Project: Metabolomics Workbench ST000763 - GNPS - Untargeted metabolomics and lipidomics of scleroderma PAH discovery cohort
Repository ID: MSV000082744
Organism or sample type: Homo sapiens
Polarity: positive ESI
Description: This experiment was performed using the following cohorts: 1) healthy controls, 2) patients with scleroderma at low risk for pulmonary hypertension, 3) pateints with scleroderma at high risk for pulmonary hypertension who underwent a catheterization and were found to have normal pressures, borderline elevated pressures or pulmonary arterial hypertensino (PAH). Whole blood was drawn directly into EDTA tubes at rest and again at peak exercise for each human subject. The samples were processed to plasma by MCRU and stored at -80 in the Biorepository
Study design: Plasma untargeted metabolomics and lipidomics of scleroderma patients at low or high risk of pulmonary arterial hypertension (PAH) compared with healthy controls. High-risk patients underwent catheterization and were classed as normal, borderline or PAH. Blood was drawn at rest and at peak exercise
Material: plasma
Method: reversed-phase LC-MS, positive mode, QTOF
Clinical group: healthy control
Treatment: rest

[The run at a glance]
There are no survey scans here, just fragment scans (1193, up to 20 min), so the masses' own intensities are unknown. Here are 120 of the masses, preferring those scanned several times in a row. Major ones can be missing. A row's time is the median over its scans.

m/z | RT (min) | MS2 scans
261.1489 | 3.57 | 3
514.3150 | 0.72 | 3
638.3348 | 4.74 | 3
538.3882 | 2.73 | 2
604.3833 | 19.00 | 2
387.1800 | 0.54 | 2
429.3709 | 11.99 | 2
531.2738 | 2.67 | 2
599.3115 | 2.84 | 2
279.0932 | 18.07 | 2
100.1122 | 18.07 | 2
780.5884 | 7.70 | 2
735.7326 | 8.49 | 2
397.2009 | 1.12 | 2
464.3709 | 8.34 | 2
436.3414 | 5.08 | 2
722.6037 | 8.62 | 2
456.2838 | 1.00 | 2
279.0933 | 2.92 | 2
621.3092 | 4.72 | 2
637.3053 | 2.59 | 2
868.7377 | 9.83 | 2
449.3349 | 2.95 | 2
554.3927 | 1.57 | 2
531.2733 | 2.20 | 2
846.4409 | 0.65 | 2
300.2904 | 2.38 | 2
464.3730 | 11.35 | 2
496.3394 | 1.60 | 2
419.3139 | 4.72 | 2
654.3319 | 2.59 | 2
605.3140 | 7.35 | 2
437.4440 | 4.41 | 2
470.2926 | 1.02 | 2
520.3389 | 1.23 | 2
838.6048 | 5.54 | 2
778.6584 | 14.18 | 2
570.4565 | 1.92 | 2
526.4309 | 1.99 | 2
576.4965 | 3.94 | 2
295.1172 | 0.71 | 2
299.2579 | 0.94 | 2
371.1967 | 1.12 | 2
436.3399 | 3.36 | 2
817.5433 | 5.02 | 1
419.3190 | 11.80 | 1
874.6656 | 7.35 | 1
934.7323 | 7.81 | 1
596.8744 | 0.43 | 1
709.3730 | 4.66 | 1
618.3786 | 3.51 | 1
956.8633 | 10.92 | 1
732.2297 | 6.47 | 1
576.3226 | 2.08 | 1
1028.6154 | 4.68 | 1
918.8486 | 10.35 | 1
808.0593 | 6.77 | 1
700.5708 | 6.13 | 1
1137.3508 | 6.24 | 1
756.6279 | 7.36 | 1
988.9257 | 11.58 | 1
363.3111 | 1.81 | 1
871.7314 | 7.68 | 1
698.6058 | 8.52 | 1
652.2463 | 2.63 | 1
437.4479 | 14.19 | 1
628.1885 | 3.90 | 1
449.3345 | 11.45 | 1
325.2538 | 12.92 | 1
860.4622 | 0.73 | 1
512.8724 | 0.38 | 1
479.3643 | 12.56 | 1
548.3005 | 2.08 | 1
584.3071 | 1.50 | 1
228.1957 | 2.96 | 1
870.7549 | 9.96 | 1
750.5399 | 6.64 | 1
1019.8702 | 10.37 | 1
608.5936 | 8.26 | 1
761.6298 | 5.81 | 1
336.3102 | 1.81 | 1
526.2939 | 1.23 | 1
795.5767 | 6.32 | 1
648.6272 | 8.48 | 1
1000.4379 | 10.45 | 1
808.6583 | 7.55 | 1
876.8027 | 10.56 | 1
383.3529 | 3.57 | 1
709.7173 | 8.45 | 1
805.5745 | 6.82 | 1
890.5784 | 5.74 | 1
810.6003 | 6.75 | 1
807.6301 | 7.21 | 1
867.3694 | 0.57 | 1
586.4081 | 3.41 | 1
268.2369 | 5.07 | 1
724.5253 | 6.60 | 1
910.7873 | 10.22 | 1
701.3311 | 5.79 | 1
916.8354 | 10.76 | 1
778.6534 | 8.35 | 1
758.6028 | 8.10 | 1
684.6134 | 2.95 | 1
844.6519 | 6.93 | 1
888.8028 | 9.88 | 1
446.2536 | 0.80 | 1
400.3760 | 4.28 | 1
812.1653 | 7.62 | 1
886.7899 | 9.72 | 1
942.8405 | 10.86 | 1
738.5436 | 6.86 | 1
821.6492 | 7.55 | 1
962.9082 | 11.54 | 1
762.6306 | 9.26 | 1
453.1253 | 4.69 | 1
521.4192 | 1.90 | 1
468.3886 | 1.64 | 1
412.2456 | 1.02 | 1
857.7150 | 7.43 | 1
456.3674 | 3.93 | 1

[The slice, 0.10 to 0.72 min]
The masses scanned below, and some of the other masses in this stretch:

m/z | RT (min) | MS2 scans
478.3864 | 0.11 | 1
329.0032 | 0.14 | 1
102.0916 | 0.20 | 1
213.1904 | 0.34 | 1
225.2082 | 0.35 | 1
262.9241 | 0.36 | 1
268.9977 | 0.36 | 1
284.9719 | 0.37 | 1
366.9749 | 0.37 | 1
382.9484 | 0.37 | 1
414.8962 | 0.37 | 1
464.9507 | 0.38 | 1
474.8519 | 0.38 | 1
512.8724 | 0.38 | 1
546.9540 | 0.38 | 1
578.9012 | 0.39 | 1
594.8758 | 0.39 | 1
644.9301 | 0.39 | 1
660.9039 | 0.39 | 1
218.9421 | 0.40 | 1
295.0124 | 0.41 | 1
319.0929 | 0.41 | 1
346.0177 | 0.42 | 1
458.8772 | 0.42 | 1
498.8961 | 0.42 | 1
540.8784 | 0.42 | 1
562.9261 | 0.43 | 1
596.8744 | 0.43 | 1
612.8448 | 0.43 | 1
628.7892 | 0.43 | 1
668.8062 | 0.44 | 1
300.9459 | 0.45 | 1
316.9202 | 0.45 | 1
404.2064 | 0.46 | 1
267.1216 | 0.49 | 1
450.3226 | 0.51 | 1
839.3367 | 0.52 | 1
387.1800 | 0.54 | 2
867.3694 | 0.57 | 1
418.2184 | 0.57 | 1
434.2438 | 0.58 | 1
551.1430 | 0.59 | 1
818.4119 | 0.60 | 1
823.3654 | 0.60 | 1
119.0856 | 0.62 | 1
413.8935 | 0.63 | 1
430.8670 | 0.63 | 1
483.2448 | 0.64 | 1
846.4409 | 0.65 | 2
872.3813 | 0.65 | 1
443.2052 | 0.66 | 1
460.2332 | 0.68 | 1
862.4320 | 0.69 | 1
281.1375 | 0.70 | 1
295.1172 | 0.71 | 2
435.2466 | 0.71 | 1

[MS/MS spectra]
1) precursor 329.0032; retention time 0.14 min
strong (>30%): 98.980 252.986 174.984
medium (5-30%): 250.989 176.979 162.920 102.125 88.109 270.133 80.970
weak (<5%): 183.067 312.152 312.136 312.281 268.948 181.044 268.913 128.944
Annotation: Reads as inorganic or metal-containing ion.

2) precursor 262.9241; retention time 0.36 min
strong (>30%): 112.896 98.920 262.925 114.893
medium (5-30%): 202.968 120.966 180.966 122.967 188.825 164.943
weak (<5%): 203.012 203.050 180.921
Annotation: Reads as inorganic or metal-containing ion.

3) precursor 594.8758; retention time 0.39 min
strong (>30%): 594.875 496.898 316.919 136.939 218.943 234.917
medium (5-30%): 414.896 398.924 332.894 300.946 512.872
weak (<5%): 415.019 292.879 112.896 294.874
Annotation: Reads as inorganic or metal-containing ion.

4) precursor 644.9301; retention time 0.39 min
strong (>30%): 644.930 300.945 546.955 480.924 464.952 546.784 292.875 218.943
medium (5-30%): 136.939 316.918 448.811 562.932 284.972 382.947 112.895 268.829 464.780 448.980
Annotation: Reads as inorganic or metal-containing ion.

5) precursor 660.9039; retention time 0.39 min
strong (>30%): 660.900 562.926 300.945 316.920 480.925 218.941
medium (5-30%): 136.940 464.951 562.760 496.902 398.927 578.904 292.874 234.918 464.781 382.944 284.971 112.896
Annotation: Reads as inorganic or metal-containing ion.

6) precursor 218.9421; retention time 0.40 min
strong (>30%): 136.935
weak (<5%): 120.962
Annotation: Reads as inorganic or metal-containing ion.

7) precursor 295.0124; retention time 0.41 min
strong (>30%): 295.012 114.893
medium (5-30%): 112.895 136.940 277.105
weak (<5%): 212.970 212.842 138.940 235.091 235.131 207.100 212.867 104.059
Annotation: Reads as inorganic or metal-containing ion.

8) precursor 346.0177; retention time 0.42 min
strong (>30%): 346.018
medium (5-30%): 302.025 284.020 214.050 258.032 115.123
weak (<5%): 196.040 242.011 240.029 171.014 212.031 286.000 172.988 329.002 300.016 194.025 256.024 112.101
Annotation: Reads as metal adduct ion.

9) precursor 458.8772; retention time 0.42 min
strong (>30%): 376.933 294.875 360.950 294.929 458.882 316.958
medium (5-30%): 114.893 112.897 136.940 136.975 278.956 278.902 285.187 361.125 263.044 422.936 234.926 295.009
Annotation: Reads as inorganic or metal-containing ion.

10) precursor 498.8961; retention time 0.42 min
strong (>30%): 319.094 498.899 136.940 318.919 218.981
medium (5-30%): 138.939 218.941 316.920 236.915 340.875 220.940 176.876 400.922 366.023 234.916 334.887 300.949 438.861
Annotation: Reads as inorganic or metal-containing ion.

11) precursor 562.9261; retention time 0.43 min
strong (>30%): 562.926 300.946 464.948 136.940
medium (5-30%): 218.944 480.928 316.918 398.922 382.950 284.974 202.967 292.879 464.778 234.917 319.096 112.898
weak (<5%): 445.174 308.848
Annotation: Reads as inorganic or metal-containing ion.

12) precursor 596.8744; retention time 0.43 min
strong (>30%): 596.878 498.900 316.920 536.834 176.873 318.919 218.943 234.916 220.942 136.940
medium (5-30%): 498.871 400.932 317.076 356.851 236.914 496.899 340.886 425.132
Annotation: Reads as inorganic or metal-containing ion.

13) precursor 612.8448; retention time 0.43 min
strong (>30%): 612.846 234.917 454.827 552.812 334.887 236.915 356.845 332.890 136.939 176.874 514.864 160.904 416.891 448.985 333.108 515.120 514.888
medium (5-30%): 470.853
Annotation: Reads as inorganic or metal-containing ion. A better scan would help confirm this.

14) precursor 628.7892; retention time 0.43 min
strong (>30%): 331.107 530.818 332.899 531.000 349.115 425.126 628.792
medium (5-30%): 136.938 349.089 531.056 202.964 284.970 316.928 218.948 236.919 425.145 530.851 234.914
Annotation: Reads as inorganic or metal-containing ion. A better scan would help confirm this.

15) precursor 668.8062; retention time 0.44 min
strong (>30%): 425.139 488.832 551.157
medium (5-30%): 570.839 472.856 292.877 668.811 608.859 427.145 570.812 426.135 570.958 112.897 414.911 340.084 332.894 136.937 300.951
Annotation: Reads as inorganic or metal-containing ion. A better scan would help confirm this.

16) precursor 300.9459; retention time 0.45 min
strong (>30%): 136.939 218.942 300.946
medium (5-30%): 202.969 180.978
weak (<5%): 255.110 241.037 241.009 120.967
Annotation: Reads as inorganic or metal-containing ion.

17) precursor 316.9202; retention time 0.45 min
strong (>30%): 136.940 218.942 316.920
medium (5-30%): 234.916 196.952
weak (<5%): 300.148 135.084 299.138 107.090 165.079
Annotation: Probably not a sample metabolite as such: salt cluster ion, C4H9O8PNaK2+.

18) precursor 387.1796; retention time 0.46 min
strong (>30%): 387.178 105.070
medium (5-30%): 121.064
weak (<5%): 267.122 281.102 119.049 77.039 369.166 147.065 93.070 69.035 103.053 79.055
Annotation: C22H27O6+; most likely C22H26O6 as [M+H]+. No structure assigned.
Assigned peaks: 105.070 = C8H9+; 121.064 = C8H9O+; 267.122 = C14H19O5+; 281.102 = C14H17O6+; 387.178 = C22H27O6+ precursor
Chance of each structure for C22H26O6 [M+H]+: 0.51 Cc1ccc(C2OC3COC(c4ccc(C)cc4)OC3C(C(O)CO)O2)cc1; 0.05 Cc1ccc(C2OCC(C3OC(c4ccc(C)cc4)OC3C(O)CO)O2)cc1; 0.04 Cc1ccc(C2OCC(C(O)C(O)C3COC(c4ccc(C)cc4)O3)O2)cc1; 0.40 other

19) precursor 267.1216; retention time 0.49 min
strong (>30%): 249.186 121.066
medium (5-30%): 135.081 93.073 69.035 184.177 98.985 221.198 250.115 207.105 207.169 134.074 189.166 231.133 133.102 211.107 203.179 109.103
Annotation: Tentative composition C14H19O5+. A better scan would help confirm this.

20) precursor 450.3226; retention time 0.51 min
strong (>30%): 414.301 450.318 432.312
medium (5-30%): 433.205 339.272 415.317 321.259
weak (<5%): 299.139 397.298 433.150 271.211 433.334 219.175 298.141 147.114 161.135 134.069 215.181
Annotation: Likely glycodeoxycholic acid, CC(CCC(=O)NCC(=O)O)C1CCC2C3CCC4CC(O)CCC4(C)C3CC(O)C12C or a close isomer (C26H43NO5, [M+H]+). Class: Steroids and steroid derivatives.
Assigned peaks: 321.259 = C24H33+; 414.301 = C26H40NO3+ (loss of 2 H2O); 432.312 = C26H42NO4+ (loss of H2O); 450.318 = C26H44NO5+ precursor
Chance of each structure for C26H43NO5 [M+H]+: 0.28 glycodeoxycholic acid, CC(CCC(=O)NCC(=O)O)C1CCC2C3CCC4CC(O)CCC4(C)C3CC(O)C12C; 0.72 other

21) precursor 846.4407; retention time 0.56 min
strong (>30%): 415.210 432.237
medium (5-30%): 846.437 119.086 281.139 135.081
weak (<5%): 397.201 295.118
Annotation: Fragments with one fitting formula: 135.081 C9H11O+, 119.086 C9H11+. No confident formula. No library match.

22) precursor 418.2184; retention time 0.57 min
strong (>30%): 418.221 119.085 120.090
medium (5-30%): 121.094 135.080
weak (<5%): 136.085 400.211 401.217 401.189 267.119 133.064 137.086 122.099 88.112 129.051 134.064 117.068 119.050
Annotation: Tentative formulas, best first: C18H32N3O8+ 0.81. If right, neutral C18H31N3O8, [M+H]+. If C18H32N3O8+: assigned ions: 401.189 C18H29N2O8+, 400.211 C18H30N3O7+, 267.119 C9H19N2O7+, 135.080 C9H11O+, 119.085 C9H11+. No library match.

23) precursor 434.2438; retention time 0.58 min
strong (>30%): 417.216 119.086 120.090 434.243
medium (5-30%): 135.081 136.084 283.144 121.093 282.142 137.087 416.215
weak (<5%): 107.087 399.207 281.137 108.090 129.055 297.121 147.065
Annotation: Tentative composition C26H32N3O3+. A better scan would help confirm this.
Assigned peaks: 107.087 = C8H11+; 119.086 = C9H11+; 135.081 = C9H11O+; 283.144 = C17H19N2O2+; 399.207 = C26H27N2O2+ (loss of H2O + NH3); 417.216 = C26H29N2O3+ (loss of NH3); 434.243 = C26H32N3O3+ precursor

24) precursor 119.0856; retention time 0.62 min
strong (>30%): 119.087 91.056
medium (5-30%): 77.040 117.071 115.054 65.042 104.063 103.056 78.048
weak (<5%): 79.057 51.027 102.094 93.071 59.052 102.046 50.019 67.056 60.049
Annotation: Fragments with one fitting formula: 117.071 C9H9+, 103.056 C8H7+, 93.071 C7H9+. No confident formula. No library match.

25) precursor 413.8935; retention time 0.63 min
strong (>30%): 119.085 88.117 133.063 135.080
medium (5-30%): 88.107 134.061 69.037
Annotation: Reads as inorganic or metal-containing ion. A better scan would help confirm this.

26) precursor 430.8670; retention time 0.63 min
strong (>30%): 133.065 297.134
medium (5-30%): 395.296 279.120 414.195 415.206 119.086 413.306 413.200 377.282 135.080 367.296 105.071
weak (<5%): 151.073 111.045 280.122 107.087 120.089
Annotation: Fragments with one fitting formula: 119.086 C9H11+, 105.071 C8H9+. No confident formula. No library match.

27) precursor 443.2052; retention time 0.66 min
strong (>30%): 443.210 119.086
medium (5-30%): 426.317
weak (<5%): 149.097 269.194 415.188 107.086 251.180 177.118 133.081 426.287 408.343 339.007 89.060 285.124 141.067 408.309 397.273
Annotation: Ion formula C25H31O7+; adduct and structure open. This ion alone may not settle the call.
Assigned peaks: 107.086 = C8H11+; 119.086 = C9H11+; 149.097 = C10H13O+; 251.180 = C19H23+; 443.210 = C25H31O7+ precursor

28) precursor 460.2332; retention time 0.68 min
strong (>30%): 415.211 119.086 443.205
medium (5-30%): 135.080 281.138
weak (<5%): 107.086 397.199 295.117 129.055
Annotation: C25H34NO7+; most likely C25H30O7 as [M+NH4]+. No structure assigned.
Assigned peaks: 119.086 = C9H11+; 135.080 = C9H11O+; 281.138 = C15H21O5+; 415.211 = C24H31O6+ (loss of CH3NO); 443.205 = C25H31O7+ (loss of NH3)

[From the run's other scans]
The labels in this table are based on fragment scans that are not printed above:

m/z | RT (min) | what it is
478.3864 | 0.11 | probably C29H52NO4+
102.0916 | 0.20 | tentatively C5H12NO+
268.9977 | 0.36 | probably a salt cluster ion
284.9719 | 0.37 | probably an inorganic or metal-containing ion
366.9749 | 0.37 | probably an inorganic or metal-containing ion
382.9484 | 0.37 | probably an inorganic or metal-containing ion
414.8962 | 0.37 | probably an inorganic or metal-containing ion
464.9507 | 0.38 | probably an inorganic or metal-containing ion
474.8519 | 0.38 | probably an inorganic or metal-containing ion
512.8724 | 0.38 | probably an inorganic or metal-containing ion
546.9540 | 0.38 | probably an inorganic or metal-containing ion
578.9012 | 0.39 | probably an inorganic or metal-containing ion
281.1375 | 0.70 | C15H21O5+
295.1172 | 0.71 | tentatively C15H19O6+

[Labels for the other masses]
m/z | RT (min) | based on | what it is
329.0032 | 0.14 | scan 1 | probably an inorganic or metal-containing ion
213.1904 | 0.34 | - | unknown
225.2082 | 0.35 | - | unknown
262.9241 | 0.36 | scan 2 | probably an inorganic or metal-containing ion
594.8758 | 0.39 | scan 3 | probably an inorganic or metal-containing ion
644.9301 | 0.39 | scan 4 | probably an inorganic or metal-containing ion
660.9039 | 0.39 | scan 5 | probably an inorganic or metal-containing ion
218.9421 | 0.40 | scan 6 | probably an inorganic or metal-containing ion
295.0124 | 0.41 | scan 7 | probably an inorganic or metal-containing ion
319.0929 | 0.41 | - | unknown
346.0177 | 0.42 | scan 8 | probably a metal adduct ion
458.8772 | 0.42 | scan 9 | probably an inorganic or metal-containing ion
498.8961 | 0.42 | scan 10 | probably an inorganic or metal-containing ion
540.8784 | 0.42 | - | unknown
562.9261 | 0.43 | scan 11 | probably an inorganic or metal-containing ion
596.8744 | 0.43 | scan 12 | probably an inorganic or metal-containing ion
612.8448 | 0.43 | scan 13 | probably an inorganic or metal-containing ion
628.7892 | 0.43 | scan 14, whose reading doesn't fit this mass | unknown
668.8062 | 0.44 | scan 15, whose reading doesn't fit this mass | unknown
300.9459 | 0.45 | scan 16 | probably an inorganic or metal-containing ion
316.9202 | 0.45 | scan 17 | probably a salt cluster ion
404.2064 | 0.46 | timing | probably [M+NH4]+ of the molecule that gives 387.1800 (C22H26O6)
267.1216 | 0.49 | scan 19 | tentatively C14H19O5+
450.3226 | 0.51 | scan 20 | likely glycodeoxycholic acid or an isomer, C26H43NO5 [M+H]+
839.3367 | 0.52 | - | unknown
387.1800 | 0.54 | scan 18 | probably C22H26O6 [M+H]+
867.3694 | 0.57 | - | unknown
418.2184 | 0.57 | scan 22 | unknown
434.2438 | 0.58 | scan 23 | tentatively C26H32N3O3+
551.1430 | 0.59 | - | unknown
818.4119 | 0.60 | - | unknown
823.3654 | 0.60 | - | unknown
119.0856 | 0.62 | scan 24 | unknown
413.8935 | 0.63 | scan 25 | probably an inorganic or metal-containing ion
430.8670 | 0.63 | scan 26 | unknown
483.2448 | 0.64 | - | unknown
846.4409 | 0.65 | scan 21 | unknown
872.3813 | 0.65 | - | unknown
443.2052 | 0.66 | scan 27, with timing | probably [M+H]+ of the molecule that gives 460.2332 (C25H30O7)
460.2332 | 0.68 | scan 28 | probably C25H30O7 [M+NH4]+
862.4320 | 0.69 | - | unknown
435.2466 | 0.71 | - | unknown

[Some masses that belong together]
- At 0.54 min, 2 masses probably come from one molecule, C22H26O6: 387.1800 [M+H]+ and 404.2064 [M+NH4]+.
- At 0.68 min, 2 masses probably come from one molecule, C25H30O7: 460.2332 [M+NH4]+ and 443.2052 [M+H]+.